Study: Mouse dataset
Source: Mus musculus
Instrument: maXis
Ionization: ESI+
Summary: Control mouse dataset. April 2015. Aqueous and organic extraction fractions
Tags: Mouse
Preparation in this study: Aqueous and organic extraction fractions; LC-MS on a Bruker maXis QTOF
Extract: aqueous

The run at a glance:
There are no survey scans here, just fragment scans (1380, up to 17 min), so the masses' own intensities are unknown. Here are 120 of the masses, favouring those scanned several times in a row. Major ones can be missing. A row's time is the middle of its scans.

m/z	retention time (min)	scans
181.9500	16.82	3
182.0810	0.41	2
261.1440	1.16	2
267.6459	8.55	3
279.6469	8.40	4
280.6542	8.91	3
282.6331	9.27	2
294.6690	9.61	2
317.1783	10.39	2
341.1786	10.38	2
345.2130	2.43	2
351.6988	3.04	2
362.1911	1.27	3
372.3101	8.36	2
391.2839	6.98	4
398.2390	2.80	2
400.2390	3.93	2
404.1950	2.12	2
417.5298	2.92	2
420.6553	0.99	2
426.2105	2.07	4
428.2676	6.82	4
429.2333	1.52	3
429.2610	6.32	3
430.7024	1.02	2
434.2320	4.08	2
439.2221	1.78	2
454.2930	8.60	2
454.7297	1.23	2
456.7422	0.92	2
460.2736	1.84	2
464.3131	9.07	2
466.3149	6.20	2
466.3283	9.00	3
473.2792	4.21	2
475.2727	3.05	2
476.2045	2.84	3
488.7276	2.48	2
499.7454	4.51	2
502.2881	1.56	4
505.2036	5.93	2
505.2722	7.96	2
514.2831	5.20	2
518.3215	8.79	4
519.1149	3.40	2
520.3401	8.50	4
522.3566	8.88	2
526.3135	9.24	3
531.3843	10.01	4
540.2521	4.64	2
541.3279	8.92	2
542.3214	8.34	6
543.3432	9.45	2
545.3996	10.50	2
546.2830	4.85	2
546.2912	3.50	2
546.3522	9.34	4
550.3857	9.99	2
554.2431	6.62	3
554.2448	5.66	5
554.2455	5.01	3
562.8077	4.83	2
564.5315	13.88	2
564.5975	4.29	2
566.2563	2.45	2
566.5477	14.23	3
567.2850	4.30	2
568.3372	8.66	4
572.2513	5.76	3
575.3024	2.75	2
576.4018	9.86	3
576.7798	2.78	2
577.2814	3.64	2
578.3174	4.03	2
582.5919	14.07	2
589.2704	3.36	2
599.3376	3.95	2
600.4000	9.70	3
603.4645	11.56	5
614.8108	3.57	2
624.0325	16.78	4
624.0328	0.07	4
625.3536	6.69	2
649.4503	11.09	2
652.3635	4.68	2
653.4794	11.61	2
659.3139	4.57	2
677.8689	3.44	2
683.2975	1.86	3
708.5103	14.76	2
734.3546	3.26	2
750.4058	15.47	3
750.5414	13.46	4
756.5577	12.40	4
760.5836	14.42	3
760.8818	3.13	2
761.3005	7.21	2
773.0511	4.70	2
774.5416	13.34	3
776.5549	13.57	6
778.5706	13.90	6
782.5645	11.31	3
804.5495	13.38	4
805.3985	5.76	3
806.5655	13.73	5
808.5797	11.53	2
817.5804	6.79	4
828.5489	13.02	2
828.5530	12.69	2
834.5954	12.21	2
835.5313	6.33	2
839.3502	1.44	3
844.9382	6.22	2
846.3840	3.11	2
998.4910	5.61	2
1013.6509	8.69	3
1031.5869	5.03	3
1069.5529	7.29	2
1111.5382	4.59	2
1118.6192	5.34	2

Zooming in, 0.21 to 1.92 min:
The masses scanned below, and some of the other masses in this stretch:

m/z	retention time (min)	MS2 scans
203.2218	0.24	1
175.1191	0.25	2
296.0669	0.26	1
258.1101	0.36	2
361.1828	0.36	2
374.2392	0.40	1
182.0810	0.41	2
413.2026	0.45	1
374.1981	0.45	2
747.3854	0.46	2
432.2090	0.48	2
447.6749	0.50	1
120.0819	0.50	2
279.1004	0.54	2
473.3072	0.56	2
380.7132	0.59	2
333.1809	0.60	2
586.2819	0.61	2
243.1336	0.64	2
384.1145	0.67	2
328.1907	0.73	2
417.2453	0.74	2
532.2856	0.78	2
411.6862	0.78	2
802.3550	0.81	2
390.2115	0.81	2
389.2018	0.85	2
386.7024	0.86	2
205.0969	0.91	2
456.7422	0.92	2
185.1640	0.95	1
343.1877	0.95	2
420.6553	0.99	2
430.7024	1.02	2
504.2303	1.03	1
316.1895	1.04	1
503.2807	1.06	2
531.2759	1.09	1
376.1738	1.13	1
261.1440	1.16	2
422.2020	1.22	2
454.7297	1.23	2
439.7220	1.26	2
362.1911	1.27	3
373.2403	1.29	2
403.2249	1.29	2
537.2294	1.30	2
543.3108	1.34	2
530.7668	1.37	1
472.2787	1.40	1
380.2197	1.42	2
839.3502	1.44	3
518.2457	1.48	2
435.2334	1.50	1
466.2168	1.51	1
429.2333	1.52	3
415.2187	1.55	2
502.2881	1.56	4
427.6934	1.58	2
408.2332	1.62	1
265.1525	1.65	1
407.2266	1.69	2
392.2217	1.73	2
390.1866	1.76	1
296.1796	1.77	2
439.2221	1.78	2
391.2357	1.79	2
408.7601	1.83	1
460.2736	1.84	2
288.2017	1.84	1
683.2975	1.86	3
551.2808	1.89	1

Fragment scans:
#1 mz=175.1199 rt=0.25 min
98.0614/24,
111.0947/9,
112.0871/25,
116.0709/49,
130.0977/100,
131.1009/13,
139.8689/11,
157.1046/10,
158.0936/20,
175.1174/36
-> Tentatively Arginine, NC(N)=NCCCC(N)C(=O)O (C6H14N4O2, [M+H]+). (p = 0.58). Class: Carboxylic acids and derivatives.
Ranked candidates for C6H14N4O2 [M+H]+:
Arginine, NC(N)=NCCCC(N)C(=O)O (0.58)
3-amino-5-(diaminomethylideneamino)pentanoic acid, N=C(N)NCCC(N)CC(=O)O (0.04)
other (0.38)
Annotated peaks:
175.1174: C6H15N4O2+ precursor
158.0936: C6H12N3O2+
130.0977: C5H12N3O+
116.0709: C5H10NO2+
112.0871: C5H10N3+
98.0614: C5H8NO+

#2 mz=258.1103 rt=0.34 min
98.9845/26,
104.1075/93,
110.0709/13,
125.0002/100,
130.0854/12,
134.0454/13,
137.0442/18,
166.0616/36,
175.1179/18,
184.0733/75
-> The ion is C8H21NO6P+. (p = 1.00).
Annotated peaks:
184.0733: C5H15NO4P+
166.0616: C5H13NO3P+
130.0854: C6H12NO2+
125.0002: C2H6O4P+
104.1075: C5H14NO+
98.9845: H4O4P+

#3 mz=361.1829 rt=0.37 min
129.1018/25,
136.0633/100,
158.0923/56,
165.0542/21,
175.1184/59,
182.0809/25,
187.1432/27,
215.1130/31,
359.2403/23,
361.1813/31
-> C13H25N6O6+; most likely C13H24N6O6 as [M+H]+. No structure assigned. (p = 0.86).
Annotated peaks:
361.1813: C13H25N6O6+ precursor
215.1130: C8H15N4O3+
187.1432: C9H19N2O2+
182.0809: C9H12NO3+
175.1184: C6H15N4O2+
165.0542: C9H9O3+
158.0923: C6H12N3O2+

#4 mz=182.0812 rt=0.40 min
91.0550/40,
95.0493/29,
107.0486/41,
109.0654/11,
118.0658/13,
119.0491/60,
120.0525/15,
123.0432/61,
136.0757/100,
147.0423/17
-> C9H11NO3, [M+H]+: Tyrosine or an isomer (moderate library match). NC(Cc1ccc(O)cc1)C(=O)O. Compound class: Carboxylic acids and derivatives.
Annotated peaks:
136.0757: C8H10NO+
123.0432: C7H7O2+
119.0491: C8H7O+
109.0654: C7H9O+
107.0486: C7H7O+
95.0493: C6H7O+
91.0550: C7H7+

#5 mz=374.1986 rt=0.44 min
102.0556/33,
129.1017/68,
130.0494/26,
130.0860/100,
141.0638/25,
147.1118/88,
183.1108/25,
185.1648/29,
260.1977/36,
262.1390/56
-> Fragments with one fitting formula: 147.1118 C6H15N2O2+, 102.0556 C4H8NO2+.

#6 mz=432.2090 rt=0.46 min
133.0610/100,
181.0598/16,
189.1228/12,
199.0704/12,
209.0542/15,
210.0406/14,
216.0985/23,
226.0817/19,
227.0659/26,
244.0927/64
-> C17H30N5O8+; most likely C17H29N5O8 as [M+H]+. No structure assigned. (p = 0.93). Class: Carboxylic acids and derivatives.
Ranked candidates for C17H29N5O8 [M+H]+:
CC(NC(=O)C(CCC(N)=O)NC(=O)C(N)CC(=O)O)C(=O)NC(C(=O)O)C(C)C (in silico) (0.18)
other (0.82)
Annotated peaks:
244.0927: C9H14N3O5+
227.0659: C9H11N2O5+
226.0817: C9H12N3O4+
216.0985: C8H14N3O4+
199.0704: C8H11N2O4+
189.1228: C8H17N2O3+
181.0598: C8H9N2O3+
133.0610: C4H9N2O3+

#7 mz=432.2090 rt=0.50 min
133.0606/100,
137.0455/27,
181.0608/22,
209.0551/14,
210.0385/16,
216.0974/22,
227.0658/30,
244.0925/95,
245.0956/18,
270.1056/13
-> C17H30N5O8+; most likely C17H29N5O8 as [M+H]+. No structure assigned. (p = 0.94).
Ranked candidates for C17H29N5O8 [M+H]+:
CC(NC(=O)C(CCC(N)=O)NC(=O)C(N)CC(=O)O)C(=O)NC(C(=O)O)C(C)C (in silico) (0.17)
other (0.83)
Annotated peaks:
270.1056: C6H16N5O7+
244.0925: C9H14N3O5+
227.0658: C9H11N2O5+
216.0974: C8H14N3O4+
209.0551: C9H9N2O4+
181.0608: C8H9N2O3+
133.0606: C4H9N2O3+

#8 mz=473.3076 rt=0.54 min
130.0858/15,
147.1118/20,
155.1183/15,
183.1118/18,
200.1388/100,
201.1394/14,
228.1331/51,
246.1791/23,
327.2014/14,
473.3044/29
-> C21H41N6O6+; most likely C21H40N6O6 as [M+H]+. No structure assigned. (p = 0.98). Class: Polypeptides.
Ranked candidates for C21H40N6O6 [M+H]+:
CC(C)CC(NC(=O)C(N)CC(N)=O)C(=O)NC(C(=O)NC(CCCCN)C(=O)O)C(C)C (in silico) (0.08)
CCC(C)C(NC(=O)C(N)CC(N)=O)C(=O)NC(C(=O)NC(CCCCN)C(=O)O)C(C)C (in silico) (0.06)
other (0.86)
Annotated peaks:
473.3044: C21H41N6O6+ precursor
228.1331: C10H18N3O3+
200.1388: C9H18N3O2+
183.1118: C9H15N2O2+
155.1183: C8H15N2O+
147.1118: C6H15N2O2+
130.0858: C6H12NO2+

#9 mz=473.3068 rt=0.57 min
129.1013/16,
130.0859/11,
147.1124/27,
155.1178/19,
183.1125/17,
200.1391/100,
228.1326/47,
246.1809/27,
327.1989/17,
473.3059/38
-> C21H41N6O6+; most likely C21H40N6O6 as [M+H]+. No structure assigned. (p = 0.97). Class: Polypeptides.
Ranked candidates for C21H40N6O6 [M+H]+:
CC(C)CC(NC(=O)C(N)CC(N)=O)C(=O)NC(C(=O)NC(CCCCN)C(=O)O)C(C)C (in silico) (0.08)
CCC(C)C(NC(=O)C(N)CC(N)=O)C(=O)NC(C(=O)NC(CCCCN)C(=O)O)C(C)C (in silico) (0.06)
other (0.86)
Annotated peaks:
473.3059: C21H41N6O6+ precursor
327.1989: C10H27N6O6+
246.1809: C11H24N3O3+
200.1391: C9H18N3O2+
183.1125: C9H15N2O2+
155.1178: C8H15N2O+
147.1124: C6H15N2O2+
130.0859: C6H12NO2+

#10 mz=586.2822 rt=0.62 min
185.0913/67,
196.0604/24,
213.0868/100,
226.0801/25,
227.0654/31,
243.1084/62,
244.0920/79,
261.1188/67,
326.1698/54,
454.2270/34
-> C24H40N7O10+; most likely C24H39N7O10 as [M+H]+. No structure assigned. (p = 0.96). Class: Polypeptides.
Ranked candidates for C24H39N7O10 [M+H]+:
CC(C)CC(NC(=O)C1CCCN1C(=O)C(N)CC(=O)O)C(=O)NC(CCC(N)=O)C(=O)NC(CC(N)=O)C(=O)O (in silico) (0.12)
other (0.88)
Annotated peaks:
261.1188: C9H17N4O5+
185.0913: C8H13N2O3+

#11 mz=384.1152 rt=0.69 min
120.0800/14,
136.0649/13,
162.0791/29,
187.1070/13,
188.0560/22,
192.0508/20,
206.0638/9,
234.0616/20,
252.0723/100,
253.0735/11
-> Formula C14H17N5O8, ion [M+H]+. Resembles S-N6-succinyladenosine (n1cnc2c(ncn2C2OC(CO)C(O)C2O)c1NC(CC(=O)O)C(=O)O) but not peak for peak; possibly an isomer. Compound class: Nucleosides, nucleotides, and analogues / Purine nucleosides.
Annotated peaks:
252.0723: C9H10N5O4+

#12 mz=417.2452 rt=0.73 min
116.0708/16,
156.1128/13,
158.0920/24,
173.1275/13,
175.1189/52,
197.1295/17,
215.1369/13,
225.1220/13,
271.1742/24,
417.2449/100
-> C17H33N6O6+; most likely C17H32N6O6 as [M+H]+. No structure assigned. (p = 0.93). Class: Polypeptides.
Annotated peaks:
417.2449: C17H33N6O6+ precursor
197.1295: C10H17N2O2+
175.1189: C6H15N4O2+
173.1275: C8H17N2O2+
158.0920: C6H12N3O2+
156.1128: C7H14N3O+
116.0708: C5H10NO2+

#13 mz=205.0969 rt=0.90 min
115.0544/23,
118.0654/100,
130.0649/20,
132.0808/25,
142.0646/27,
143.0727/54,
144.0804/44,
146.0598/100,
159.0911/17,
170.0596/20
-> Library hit: Tryptophan; C11H12N2O2; [M+H]+; c1cccc2c(CC(N)C(=O)O)c[nH]c12.
Annotated peaks:
170.0596: C11H8NO+
159.0911: C10H11N2+ tryptophan immonium
146.0598: C9H8NO+
144.0804: C10H10N+
142.0646: C10H8N+
132.0808: C9H10N+ (*Cc1c[nH]c2ccccc12)
130.0649: C9H8N+ indolylmethyl (quinolinium)
118.0654: C8H8N+ (*c1c[nH]c2ccccc12)
115.0544: C9H7+

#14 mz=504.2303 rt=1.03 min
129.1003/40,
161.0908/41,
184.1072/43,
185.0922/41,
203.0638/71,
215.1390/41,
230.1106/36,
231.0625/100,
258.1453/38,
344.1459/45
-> Fragments with one fitting formula: 161.0908 C6H13N2O3+.

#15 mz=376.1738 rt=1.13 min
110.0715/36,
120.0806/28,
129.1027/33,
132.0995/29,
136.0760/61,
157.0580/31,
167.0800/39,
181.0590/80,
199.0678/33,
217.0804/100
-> Unassigned.

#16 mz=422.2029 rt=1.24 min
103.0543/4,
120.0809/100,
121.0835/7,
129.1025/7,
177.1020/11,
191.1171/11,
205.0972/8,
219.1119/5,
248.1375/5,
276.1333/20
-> C19H28N5O6+; most likely C19H27N5O6 as [M+H]+. No structure assigned. (p = 0.93). Class: Polypeptides.
Annotated peaks:
276.1333: C14H18N3O3+
219.1119: C12H15N2O2+
205.0972: C11H13N2O2+
191.1171: C11H15N2O+
177.1020: C10H13N2O+
103.0543: C8H7+

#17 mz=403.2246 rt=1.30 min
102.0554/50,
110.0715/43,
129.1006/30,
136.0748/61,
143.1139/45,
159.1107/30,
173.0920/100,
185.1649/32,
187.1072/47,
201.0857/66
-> Fragments with one fitting formula: 102.0554 C4H8NO2+.

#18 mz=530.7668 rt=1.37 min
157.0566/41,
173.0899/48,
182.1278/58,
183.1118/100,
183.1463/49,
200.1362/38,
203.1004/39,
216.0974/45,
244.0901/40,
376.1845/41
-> No confident match or formula.

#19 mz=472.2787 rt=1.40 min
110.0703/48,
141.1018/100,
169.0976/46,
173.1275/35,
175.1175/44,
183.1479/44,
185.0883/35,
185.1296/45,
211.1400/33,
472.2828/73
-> Unassigned.

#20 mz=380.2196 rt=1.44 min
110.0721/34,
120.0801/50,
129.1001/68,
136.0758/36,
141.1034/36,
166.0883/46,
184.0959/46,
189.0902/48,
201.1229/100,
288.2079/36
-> Fragments with one fitting formula: 141.1034 C7H13N2O+.

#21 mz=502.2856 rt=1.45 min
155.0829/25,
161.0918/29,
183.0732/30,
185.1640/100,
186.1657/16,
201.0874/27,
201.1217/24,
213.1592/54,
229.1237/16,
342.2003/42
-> Not annotated.

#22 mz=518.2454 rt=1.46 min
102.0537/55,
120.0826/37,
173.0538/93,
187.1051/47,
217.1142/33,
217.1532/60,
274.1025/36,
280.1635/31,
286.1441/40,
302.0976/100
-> Fragments with one fitting formula: 102.0537 C4H8NO2+.

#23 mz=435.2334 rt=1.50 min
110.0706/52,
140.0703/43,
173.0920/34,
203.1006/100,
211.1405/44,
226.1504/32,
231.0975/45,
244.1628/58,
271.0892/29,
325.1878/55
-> Not annotated.

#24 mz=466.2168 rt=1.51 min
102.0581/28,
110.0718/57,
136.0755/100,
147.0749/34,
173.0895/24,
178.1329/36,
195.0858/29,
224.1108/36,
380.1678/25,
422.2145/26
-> Fragments with one fitting formula: 147.0749 C5H11N2O3+.

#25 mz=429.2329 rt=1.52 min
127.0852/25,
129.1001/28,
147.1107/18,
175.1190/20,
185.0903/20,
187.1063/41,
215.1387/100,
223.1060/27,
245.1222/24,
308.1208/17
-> No annotation.

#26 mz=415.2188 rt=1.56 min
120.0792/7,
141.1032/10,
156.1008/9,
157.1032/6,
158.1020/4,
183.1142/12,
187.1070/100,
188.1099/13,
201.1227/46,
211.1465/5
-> C18H31N4O7+; most likely C18H30N4O7 as [M+H]+. No structure assigned. (p = 0.93). Class: Polypeptides.
Ranked candidates for C18H30N4O7 [M+H]+:
CCC(C)C(NC(=O)C(N)CC(=O)O)C(=O)N1CCCC1C(=O)NC(C)C(=O)O (in silico) (0.08)
CC(C)CC(NC(=O)C(N)CC(=O)O)C(=O)N1CCCC1C(=O)NC(C)C(=O)O (in silico) (0.04)
other (0.88)
Annotated peaks:
211.1465: C16H19+
201.1227: C9H17N2O3+
187.1070: C8H15N2O3+
183.1142: C9H15N2O2+
141.1032: C7H13N2O+

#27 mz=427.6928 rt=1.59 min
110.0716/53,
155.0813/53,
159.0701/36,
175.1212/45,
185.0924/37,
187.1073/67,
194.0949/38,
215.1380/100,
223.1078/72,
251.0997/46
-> Not annotated.

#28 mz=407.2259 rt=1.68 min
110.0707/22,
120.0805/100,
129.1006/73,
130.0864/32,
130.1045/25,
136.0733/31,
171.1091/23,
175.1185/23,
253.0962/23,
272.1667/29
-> Unknown.

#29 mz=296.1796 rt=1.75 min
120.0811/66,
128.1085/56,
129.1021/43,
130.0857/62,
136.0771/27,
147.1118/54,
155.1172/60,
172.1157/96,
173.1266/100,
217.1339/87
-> Fragments with one fitting formula: 147.1118 C6H15N2O2+, 128.1085 C7H14NO+.

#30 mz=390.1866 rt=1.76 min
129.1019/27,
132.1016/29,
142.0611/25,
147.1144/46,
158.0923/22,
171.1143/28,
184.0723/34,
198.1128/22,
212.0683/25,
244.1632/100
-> Not annotated.

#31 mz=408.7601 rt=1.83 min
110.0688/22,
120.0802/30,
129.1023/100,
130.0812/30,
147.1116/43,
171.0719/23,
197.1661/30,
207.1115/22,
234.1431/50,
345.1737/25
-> Fragments with one fitting formula: 147.1116 C6H15N2O2+.

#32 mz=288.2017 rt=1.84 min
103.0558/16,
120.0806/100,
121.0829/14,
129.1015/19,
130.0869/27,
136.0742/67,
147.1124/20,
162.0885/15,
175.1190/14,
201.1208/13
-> No confident match or formula.

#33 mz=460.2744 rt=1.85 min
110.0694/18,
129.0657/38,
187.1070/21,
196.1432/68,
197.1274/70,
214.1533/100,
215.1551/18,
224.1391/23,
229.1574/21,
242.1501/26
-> C20H38N5O7+; most likely C20H37N5O7 as [M+H]+. No structure assigned. (p = 0.90).
Annotated peaks:
242.1501: C11H20N3O3+
224.1391: C11H18N3O2+
214.1533: C10H20N3O2+
197.1274: C10H17N2O2+
196.1432: C10H18N3O+
187.1070: C8H15N2O3+
129.0657: C5H9N2O2+

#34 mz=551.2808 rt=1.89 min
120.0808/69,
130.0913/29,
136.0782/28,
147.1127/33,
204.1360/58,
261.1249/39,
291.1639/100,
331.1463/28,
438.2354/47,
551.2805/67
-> C28H40N4NaO6+; most likely C14H20N2O3 as [2M+Na]+. No structure assigned. Another ion of the same compound would help confirm this. (p = 0.71).
Annotated peaks:
551.2805: C28H40N4NaO6+ precursor
147.1127: C6H15N2O2+

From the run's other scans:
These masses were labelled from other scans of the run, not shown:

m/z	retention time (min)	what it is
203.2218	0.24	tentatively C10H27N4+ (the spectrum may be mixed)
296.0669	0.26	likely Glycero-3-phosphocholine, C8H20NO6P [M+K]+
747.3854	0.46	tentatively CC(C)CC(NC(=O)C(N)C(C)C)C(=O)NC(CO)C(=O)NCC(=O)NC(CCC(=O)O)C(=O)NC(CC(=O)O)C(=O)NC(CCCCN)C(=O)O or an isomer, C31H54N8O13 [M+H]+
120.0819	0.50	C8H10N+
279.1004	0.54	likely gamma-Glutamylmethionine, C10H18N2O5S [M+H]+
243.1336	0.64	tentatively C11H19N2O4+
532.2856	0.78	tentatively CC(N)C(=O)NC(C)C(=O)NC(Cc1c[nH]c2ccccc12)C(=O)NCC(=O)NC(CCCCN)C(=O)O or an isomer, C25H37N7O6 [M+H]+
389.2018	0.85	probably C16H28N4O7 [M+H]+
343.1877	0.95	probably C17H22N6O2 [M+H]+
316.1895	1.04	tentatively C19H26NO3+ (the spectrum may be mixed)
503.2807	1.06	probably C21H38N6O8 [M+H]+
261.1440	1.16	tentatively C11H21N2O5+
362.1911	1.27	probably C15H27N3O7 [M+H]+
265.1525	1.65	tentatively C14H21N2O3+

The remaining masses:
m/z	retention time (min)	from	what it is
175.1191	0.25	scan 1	tentatively Arginine, C6H14N4O2 [M+H]+
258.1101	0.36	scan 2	C8H21NO6P+
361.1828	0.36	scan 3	probably C13H24N6O6 [M+H]+
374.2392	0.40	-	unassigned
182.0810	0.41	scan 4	tentatively Tyrosine or an isomer, C9H11NO3 [M+H]+
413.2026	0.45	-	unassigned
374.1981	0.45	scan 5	unassigned
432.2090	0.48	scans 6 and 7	probably C17H29N5O8 [M+H]+
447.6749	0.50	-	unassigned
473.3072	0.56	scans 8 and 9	probably C21H40N6O6 [M+H]+
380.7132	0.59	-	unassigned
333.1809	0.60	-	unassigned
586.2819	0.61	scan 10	probably C24H39N7O10 [M+H]+
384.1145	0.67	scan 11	tentatively S-N6-succinyladenosine or an isomer, C14H17N5O8 [M+H]+
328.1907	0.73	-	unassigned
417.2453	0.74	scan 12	probably C17H32N6O6 [M+H]+
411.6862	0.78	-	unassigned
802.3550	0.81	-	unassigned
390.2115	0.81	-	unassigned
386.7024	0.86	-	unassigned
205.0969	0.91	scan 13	putatively Tryptophan, C11H12N2O2 [M+H]+
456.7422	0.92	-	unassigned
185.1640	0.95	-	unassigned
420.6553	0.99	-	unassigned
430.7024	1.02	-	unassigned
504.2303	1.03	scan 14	unassigned
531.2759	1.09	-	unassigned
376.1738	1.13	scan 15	unassigned
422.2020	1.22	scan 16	probably C19H27N5O6 [M+H]+
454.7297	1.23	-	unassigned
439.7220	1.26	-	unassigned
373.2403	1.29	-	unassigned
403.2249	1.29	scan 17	unassigned
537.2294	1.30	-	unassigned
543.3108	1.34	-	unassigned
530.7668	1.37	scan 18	unassigned
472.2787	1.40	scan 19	unassigned
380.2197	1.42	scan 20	unassigned
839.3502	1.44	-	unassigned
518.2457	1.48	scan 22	unassigned
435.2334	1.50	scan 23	unassigned
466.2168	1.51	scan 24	unassigned
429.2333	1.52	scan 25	unassigned
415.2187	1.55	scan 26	probably C18H30N4O7 [M+H]+
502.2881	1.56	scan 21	unassigned
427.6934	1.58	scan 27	unassigned
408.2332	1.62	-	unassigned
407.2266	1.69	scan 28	unassigned
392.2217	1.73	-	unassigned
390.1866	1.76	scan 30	unassigned
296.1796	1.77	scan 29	unassigned
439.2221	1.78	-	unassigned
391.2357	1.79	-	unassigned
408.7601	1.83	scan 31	unassigned
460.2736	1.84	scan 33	probably C20H37N5O7 [M+H]+
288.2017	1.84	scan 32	unassigned
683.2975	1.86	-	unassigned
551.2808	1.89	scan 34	probably C14H20N2O3 [2M+Na]+